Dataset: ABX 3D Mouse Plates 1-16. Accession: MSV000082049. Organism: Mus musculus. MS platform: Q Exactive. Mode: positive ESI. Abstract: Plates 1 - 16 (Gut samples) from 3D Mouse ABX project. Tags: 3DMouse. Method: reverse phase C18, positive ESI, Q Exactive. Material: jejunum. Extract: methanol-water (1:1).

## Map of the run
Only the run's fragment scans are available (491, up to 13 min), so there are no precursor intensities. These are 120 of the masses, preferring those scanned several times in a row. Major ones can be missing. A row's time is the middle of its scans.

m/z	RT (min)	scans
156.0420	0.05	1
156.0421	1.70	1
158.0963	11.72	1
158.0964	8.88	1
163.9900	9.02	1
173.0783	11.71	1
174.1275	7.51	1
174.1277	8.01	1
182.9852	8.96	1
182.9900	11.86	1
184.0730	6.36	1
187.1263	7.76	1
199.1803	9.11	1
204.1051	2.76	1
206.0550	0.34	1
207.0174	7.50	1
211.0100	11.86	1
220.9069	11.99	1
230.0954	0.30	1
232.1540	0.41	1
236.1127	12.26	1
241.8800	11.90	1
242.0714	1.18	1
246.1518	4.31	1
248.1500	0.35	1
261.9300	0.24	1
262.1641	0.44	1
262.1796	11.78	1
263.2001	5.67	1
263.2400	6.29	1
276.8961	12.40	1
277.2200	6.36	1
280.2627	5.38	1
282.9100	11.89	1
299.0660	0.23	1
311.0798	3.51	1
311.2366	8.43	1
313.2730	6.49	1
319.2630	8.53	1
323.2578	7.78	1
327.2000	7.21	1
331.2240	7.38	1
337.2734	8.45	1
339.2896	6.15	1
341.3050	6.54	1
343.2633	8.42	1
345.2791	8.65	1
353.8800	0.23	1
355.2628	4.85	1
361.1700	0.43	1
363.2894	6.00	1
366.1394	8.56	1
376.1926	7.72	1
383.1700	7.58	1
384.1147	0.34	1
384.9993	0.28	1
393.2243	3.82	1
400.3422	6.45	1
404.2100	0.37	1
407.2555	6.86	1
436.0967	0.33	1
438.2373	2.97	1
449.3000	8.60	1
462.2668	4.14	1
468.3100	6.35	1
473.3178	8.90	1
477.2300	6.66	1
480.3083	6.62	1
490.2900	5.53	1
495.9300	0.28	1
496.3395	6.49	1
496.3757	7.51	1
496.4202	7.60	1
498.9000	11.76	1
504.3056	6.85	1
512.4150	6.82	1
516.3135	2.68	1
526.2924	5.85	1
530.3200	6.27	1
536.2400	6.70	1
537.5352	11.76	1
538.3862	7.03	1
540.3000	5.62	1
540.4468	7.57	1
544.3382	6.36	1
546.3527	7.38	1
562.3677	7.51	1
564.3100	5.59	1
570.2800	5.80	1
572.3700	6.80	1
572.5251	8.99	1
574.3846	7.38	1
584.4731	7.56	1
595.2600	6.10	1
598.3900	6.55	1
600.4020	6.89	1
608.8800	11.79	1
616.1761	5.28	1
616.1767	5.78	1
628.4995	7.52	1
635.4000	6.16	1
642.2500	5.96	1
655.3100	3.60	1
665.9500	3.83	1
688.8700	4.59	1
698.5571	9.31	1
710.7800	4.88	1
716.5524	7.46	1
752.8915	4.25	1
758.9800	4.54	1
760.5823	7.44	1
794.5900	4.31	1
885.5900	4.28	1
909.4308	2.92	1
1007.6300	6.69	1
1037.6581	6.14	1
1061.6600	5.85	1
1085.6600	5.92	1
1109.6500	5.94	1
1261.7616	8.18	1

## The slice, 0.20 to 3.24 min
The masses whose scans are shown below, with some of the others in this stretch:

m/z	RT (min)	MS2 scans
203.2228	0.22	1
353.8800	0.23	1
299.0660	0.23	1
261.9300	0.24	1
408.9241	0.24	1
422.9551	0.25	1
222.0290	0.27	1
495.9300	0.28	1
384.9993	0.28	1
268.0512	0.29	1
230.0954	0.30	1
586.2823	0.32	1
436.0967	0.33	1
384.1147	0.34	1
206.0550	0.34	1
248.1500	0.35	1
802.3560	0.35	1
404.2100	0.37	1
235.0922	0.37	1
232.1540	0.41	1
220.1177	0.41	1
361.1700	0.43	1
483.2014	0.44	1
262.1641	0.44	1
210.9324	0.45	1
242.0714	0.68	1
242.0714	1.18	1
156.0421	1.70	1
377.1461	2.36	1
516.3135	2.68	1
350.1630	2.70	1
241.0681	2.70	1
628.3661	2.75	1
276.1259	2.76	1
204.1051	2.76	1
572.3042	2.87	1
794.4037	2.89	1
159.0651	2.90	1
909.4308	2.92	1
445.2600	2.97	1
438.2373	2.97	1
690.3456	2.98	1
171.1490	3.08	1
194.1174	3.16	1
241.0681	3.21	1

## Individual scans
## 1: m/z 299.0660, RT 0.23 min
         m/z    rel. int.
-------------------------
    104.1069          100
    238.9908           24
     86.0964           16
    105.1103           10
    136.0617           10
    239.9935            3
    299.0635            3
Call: By mass alone: 136.0617 C5H6N5+, 86.0964 C5H12N+. Commonly read as 86.0964 (leucine or isoleucine immonium), though other structures fit.

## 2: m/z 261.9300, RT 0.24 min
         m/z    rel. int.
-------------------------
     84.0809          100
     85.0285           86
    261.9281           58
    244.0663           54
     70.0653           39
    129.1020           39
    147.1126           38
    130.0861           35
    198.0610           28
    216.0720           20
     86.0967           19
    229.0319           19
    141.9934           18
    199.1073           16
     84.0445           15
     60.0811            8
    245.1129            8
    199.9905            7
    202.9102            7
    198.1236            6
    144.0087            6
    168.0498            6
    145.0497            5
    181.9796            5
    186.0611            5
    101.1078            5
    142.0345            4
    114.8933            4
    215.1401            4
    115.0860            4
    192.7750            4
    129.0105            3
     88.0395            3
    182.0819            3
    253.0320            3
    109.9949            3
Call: By mass alone: 60.0811 C3H10N+.

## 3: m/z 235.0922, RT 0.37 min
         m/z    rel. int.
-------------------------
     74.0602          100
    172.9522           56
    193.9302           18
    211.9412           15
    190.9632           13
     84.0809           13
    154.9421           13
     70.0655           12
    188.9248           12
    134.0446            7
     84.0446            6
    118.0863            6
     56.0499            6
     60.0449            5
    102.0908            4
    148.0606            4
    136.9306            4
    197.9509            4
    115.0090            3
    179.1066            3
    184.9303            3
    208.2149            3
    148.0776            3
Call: Ion C8H15N2O6+, likely [M+H]+ of C8H14N2O6; structure open. Some main peaks are unassigned, so the spectrum may be mixed.

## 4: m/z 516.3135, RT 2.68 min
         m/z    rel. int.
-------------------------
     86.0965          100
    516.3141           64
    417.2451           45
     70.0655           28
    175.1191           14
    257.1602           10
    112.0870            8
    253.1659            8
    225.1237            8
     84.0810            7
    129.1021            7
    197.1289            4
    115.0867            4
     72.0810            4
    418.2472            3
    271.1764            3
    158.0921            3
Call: Ion C22H42N7O7+, likely [M+H]+ of C22H41N7O7; structure open. Confidence 0.83.
Peak assignments:
  516.3141: precursor
  417.2451: C17H33N6O6+ (loss of C5H9NO)
  257.1602: C11H21N4O3+
  253.1659: C12H21N4O2+
  225.1237: C11H17N2O3+
  197.1289: C10H17N2O2+
  175.1191: C6H15N4O2+
  129.1021: C6H13N2O+
  112.0870: C5H10N3+
  86.0965: C5H12N+
  84.0810: C5H10N+
  70.0655: C4H8N+

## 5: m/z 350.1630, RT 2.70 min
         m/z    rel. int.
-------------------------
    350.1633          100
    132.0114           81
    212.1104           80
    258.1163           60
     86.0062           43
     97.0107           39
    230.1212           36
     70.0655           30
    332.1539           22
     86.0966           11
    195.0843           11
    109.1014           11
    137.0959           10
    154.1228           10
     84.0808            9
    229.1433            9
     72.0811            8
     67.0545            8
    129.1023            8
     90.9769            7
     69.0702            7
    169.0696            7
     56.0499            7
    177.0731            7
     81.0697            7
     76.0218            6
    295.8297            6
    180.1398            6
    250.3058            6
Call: Ion C15H28NO6S+, likely [M+H]+ of C15H27NO6S; structure open. Confidence 0.90.
Peak assignments:
  350.1633: precursor
  258.1163: C12H20NO3S+ (loss of C3H8O3)
  230.1212: C11H20NO2S+
  229.1433: C12H21O4+
  212.1104: C11H18NOS+
  177.0731: C11H13S+
  154.1228: C9H16NO+
  137.0959: C9H13O+
  132.0114: C4H6NO2S+
  109.1014: C8H13+
  97.0107: C5H5S+
  86.0966: C5H12N+
  86.0062: C3H4NS+
  84.0808: C5H10N+
  81.0697: C6H9+
  76.0218: C2H6NS+
  72.0811: C4H10N+
  70.0655: C4H8N+
  69.0702: C5H9+
  67.0545: C5H7+
  56.0499: C3H6N+
Ranked candidates for C15H27NO6S [M+H]+:
  O=C(CCCCCCCC1NC(C(=O)O)CS1)OCC(O)CO (in silico): 0.21
  something else: 0.79

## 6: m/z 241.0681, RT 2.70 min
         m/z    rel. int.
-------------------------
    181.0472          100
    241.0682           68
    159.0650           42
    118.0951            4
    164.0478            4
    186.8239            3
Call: [M+Na]+ of C9H14O6; a weak lead is triacetin, CC(=O)OCC(COC(C)=O)OC(C)=O or something close to it. Confidence 0.57.
Peak assignments:
  241.0682: precursor
  181.0472: C7H10NaO4+ (loss of C2H4O2)
  159.0650: C7H11O4+ (loss of C2H3NaO2)
Ranked candidates for C9H14O6 [M+Na]+:
  triacetin, CC(=O)OCC(COC(C)=O)OC(C)=O: 0.44
  dimethyl 3-acetyloxypentanedioate, COC(=O)CC(CC(=O)OC)OC(C)=O: 0.07
  something else: 0.49

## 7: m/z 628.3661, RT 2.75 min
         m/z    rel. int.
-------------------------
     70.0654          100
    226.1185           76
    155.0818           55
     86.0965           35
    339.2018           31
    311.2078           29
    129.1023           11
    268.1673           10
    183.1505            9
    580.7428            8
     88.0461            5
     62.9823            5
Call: Ion formula probably C28H50N7O9+. This ion alone may not settle the call. Confidence 0.69.
Peak assignments:
  311.2078: C15H27N4O3+
  226.1185: C10H16N3O3+
  155.0818: C7H11N2O2+
  129.1023: C6H13N2O+
  86.0965: C5H12N+
  70.0654: C4H8N+

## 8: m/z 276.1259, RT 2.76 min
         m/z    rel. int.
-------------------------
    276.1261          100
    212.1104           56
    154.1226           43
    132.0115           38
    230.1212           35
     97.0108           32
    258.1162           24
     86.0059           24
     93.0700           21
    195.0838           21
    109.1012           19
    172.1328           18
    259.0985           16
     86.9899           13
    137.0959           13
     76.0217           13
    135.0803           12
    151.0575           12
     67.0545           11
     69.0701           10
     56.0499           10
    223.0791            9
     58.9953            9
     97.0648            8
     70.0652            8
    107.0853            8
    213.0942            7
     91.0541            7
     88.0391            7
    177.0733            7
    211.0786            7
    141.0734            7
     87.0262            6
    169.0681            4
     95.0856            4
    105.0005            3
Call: Tentatively 2-(7-carboxyheptyl)-1,3-thiazolidine-4-carboxylic acid, O=C(O)CCCCCCCC1NC(C(=O)O)CS1 (C12H21NO4S, [M+H]+). Confidence 0.68. Likely class: Carboxylic acids and derivatives.
Peak assignments:
  276.1261: precursor
  258.1162: C12H20NO3S+ (loss of H2O)
  230.1212: C11H20NO2S+ (loss of CH2O2)
  223.0791: C12H15O2S+ (loss of 2 H2O + NH3)
  213.0942: C11H17O2S+ (loss of CH5NO2)
  212.1104: C11H18NOS+ (loss of CH2O2 + H2O)
  211.0786: C11H15O2S+
  195.0838: C11H15OS+
  177.0733: C11H13S+
  172.1328: C9H18NO2+
  169.0681: C9H13OS+
  154.1226: C9H16NO+
  151.0575: C9H11S+
  141.0734: C8H13S+
  137.0959: C9H13O+
  135.0803: C9H11O+
  132.0115: C4H6NO2S+
  109.1012: C8H13+
  107.0853: C8H11+
  105.0005: C3H5O2S+
  97.0648: C6H9O+
  97.0108: C5H5S+
  95.0856: C7H11+
  93.0700: C7H9+
  91.0541: C7H7+
  88.0391: C3H6NO2+
  87.0262: C4H7S+
  86.9899: C3H3OS+
  86.0059: C3H4NS+
  76.0217: C2H6NS+
  70.0652: C4H8N+
  69.0701: C5H9+
  67.0545: C5H7+
  58.9953: C2H3S+
  56.0499: C3H6N+
Ranked candidates for C12H21NO4S [M+H]+:
  2-(7-carboxyheptyl)-1,3-thiazolidine-4-carboxylic acid, O=C(O)CCCCCCCC1NC(C(=O)O)CS1: 0.68
  something else: 0.32

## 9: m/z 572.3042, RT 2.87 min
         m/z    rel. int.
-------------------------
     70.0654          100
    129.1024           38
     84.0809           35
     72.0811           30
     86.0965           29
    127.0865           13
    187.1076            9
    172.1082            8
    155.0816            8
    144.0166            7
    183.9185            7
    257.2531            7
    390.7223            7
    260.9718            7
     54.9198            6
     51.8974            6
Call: By mass alone: 172.1082 C7H14N3O2+, 155.0816 C7H11N2O2+, 129.1024 C6H13N2O+, 127.0865 C6H11N2O+, 86.0965 C5H12N+, 84.0809 C5H10N+, 72.0811 C4H10N+, 70.0654 C4H8N+. Commonly read as 86.0965 (leucine or isoleucine immonium), 84.0809 (lysine or pipecolate immonium), 70.0654 (proline immonium), though other structures fit.

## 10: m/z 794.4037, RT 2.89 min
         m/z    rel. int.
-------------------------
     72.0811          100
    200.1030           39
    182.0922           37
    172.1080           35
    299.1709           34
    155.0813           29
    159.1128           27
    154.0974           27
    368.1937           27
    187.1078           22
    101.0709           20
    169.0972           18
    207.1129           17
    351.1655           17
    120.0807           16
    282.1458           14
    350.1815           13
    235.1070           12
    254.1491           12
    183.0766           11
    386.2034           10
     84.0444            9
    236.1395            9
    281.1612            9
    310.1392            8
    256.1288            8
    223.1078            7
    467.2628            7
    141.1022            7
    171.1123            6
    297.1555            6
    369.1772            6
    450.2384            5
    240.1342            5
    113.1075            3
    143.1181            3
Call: Ion C35H56N9O12+, likely [M+H]+ of C35H55N9O12; structure open. Confidence 0.87.
Peak assignments:
  450.2384: C26H32N3O4+
  310.1392: C14H20N3O5+
  297.1555: C13H21N4O4+
  281.1612: C13H21N4O3+
  256.1288: C11H18N3O4+
  254.1491: C12H20N3O3+
  240.1342: C11H18N3O3+
  236.1395: C12H18N3O2+
  235.1070: C12H15N2O3+
  223.1078: C11H15N2O3+
  207.1129: C11H15N2O2+
  200.1030: C8H14N3O3+
  187.1078: C8H15N2O3+
  183.0766: C8H11N2O3+
  182.0922: C8H12N3O2+
  172.1080: C7H14N3O2+
  171.1123: C8H15N2O2+
  169.0972: C8H13N2O2+
  159.1128: C7H15N2O2+
  155.0813: C7H11N2O2+
  154.0974: C7H12N3O+
  141.1022: C7H13N2O+
  120.0807: C8H10N+
  101.0709: C4H9N2O+
  84.0444: C4H6NO+
  72.0811: C4H10N+

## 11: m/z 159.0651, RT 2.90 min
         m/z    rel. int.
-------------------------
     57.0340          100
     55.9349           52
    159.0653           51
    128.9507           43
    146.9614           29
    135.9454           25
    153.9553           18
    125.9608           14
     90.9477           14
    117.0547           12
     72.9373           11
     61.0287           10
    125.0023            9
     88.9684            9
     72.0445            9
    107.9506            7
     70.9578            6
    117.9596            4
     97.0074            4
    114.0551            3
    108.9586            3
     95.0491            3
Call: Ion formula probably C7H11O4+.

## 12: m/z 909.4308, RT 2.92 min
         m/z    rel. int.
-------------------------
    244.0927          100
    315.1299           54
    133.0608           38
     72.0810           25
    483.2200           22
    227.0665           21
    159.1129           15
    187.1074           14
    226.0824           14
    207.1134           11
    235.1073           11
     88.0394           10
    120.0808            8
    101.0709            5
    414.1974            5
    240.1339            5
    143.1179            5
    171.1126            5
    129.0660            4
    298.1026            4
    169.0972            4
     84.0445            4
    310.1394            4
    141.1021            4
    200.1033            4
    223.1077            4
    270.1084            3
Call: Ion formula probably C39H61N10O15+. Confidence 0.54.
Peak assignments:
  315.1299: C12H19N4O6+
  298.1026: C12H16N3O6+
  244.0927: C9H14N3O5+
  240.1339: C11H18N3O3+
  235.1073: C12H15N2O3+
  227.0665: C9H11N2O5+
  226.0824: C9H12N3O4+
  207.1134: C11H15N2O2+
  187.1074: C8H15N2O3+
  171.1126: C8H15N2O2+
  169.0972: C8H13N2O2+
  159.1129: C7H15N2O2+
  143.1179: C7H15N2O+
  133.0608: C4H9N2O3+
  129.0660: C5H9N2O2+
  120.0808: C8H10N+
  101.0709: C4H9N2O+
  88.0394: C3H6NO2+
  72.0810: C4H10N+

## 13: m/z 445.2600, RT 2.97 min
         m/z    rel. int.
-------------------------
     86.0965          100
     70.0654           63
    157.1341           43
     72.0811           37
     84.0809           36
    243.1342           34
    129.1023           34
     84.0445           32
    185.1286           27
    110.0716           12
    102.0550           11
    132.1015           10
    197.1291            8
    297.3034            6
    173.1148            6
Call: By mass alone: 132.1015 C6H14NO2+, 129.1023 C6H13N2O+, 110.0716 C5H8N3+, 102.0550 C4H8NO2+, 86.0965 C5H12N+, 84.0809 C5H10N+, 84.0445 C4H6NO+, 72.0811 C4H10N+, 70.0654 C4H8N+. Commonly read as 86.0965 (leucine or isoleucine immonium), 84.0809 (lysine or pipecolate immonium), 84.0445 (glutamate or glutamine fragment), though other structures fit.

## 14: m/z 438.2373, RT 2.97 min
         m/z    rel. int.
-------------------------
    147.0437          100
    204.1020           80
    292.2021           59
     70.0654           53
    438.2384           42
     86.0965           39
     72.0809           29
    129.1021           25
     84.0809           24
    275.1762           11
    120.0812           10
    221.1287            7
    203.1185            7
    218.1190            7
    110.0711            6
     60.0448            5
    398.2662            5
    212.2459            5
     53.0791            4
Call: Tentatively Dicoumaroyl Spermidine, O=C(C=Cc1ccc(O)cc1)NCCCCNCCCNC(=O)C=Cc1ccc(O)cc1 (C25H31N3O4, [M+H]+). Confidence 0.65.
Peak assignments:
  438.2384: precursor
  292.2021: C16H26N3O2+
  275.1762: C16H23N2O2+
  221.1287: C12H17N2O2+
  204.1020: C12H14NO2+
  203.1185: C12H15N2O+
  147.0437: C9H7O2+
  129.1021: C6H13N2O+
  120.0812: C8H10N+
  110.0711: C5H8N3+
  86.0965: C5H12N+
  84.0809: C5H10N+
  72.0809: C4H10N+
  70.0654: C4H8N+
  60.0448: C2H6NO+
Ranked candidates for C25H31N3O4 [M+H]+:
  Dicoumaroyl Spermidine, O=C(C=Cc1ccc(O)cc1)NCCCCNCCCNC(=O)C=Cc1ccc(O)cc1: 0.65
  O=C1CC(c2ccc(O)cc2)NCCCN(C(=O)C=Cc2ccc(O)cc2)CCCCN1: 0.05
  NCCCNCCCCN(C(=O)C=Cc1ccc(O)cc1)C(=O)C=Cc1ccc(O)cc1: 0.03
  something else: 0.27

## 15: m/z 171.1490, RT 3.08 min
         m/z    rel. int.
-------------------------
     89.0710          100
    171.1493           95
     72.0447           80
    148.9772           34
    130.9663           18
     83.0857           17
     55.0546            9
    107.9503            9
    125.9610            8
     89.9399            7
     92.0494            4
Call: [M+H]+ of C9H18N2O; a weak lead is 3-Cyclohexyl-1,1-dimethylurea, CN(C)C(=O)NC1CCCCC1 or something close to it. Confidence 0.64.
Peak assignments:
  171.1493: precursor
  89.0710: C3H9N2O+ (loss of C6H10)
  83.0857: C6H11+ (loss of C3H8N2O)
  72.0447: C3H6NO+ (loss of C6H13N)
  55.0546: C4H7+
Ranked candidates for C9H18N2O [M+H]+:
  3-Cyclohexyl-1,1-dimethylurea, CN(C)C(=O)NC1CCCCC1: 0.35
  something else: 0.65

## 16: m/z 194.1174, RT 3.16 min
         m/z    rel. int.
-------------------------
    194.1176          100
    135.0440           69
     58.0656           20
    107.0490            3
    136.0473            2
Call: Tentatively (4-carboxyphenyl)methyl-trimethylazanium, C[N+](C)(C)Cc1ccc(C(=O)O)cc1 (C11H16NO2, [M]+). Confidence 0.58.
Peak assignments:
  194.1176: precursor
  135.0440: C8H7O2+ (loss of C3H9N)
  107.0490: C7H7O+ (loss of C4H9NO)
  58.0656: C3H8N+
Ranked candidates for C11H16NO2 [M]+:
  (4-carboxyphenyl)methyl-trimethylazanium, C[N+](C)(C)Cc1ccc(C(=O)O)cc1: 0.58
  (3-carboxyphenyl)methyl-trimethylazanium, C[N+](C)(C)Cc1cccc(C(=O)O)c1: 0.06
  something else: 0.36

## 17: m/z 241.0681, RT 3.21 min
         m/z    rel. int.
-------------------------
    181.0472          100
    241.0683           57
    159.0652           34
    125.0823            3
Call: [M+Na]+ of C9H14O6, probably triacetin, CC(=O)OCC(COC(C)=O)OC(C)=O. Confidence 0.78. Likely class: Glycerolipids.
Peak assignments:
  241.0683: precursor
  181.0472: C7H10NaO4+ (loss of C2H4O2)
  159.0652: C7H11O4+ (loss of C2H3NaO2)
Ranked candidates for C9H14O6 [M+Na]+:
  triacetin, CC(=O)OCC(COC(C)=O)OC(C)=O: 0.78
  something else: 0.22

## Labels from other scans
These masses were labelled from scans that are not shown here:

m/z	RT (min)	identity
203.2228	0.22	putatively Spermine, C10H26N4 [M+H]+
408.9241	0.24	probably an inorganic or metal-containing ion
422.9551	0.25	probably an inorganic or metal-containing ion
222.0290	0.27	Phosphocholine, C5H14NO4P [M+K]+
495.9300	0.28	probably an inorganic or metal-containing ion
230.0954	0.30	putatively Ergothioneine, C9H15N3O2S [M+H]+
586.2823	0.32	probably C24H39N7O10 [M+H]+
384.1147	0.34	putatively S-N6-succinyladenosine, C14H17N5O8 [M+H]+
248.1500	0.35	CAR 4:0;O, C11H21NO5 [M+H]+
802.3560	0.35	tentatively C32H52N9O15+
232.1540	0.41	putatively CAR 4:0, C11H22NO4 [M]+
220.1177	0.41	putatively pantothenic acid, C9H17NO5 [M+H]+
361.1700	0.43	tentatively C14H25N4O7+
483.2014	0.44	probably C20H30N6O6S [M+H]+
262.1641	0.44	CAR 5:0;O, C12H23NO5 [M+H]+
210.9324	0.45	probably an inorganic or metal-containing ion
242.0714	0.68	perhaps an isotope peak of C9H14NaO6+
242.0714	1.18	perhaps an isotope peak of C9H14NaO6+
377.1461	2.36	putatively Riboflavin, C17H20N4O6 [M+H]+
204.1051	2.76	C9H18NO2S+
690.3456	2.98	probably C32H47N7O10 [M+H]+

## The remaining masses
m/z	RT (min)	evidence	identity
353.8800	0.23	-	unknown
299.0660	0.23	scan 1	unknown
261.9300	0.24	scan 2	unknown
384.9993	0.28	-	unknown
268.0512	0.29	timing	probably [M+K]+ of the molecule that gives 230.0954 (putatively Ergothioneine)
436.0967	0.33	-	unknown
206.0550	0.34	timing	probably [M+Na]+ of the molecule that gives 222.0290 (Phosphocholine)
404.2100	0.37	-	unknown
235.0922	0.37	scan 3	probably C8H14N2O6 [M+H]+ (the spectrum may be mixed)
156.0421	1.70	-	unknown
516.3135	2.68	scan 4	probably C22H41N7O7 [M+H]+
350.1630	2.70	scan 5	probably C15H27NO6S [M+H]+
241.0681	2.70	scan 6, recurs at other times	tentatively triacetin or an isomer, C9H14O6 [M+Na]+ (perhaps background, or a peak's tail)
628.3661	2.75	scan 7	tentatively C28H50N7O9+
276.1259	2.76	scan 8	tentatively 2-(7-carboxyheptyl)-1,3-thiazolidine-4-carboxylic acid, C12H21NO4S [M+H]+
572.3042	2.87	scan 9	unknown
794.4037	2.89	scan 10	probably C35H55N9O12 [M+H]+
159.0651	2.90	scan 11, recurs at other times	tentatively C7H11O4+ (perhaps background, or a peak's tail)
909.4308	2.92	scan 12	tentatively C39H61N10O15+
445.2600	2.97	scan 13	unknown
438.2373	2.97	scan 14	tentatively Dicoumaroyl Spermidine, C25H31N3O4 [M+H]+
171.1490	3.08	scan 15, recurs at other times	tentatively 3-Cyclohexyl-1,1-dimethylurea or an isomer, C9H18N2O [M+H]+ (perhaps background, or a peak's tail)
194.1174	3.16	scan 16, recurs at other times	tentatively (4-carboxyphenyl)methyl-trimethylazanium, C11H16NO2 [M]+, usually a lab contaminant (perhaps background, or a peak's tail)
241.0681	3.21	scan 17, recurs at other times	likely triacetin, C9H14O6 [M+Na]+ (perhaps background, or a peak's tail)

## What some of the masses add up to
- At 0.27 min, 2 masses probably come from one molecule, Phosphocholine (C5H14NO4P): 222.0290 [M+K]+ and 206.0550 [M+Na]+.
- At 0.30 min, 2 masses probably come from one molecule, putatively Ergothioneine (C9H15N3O2S): 230.0954 [M+H]+ and 268.0512 [M+K]+.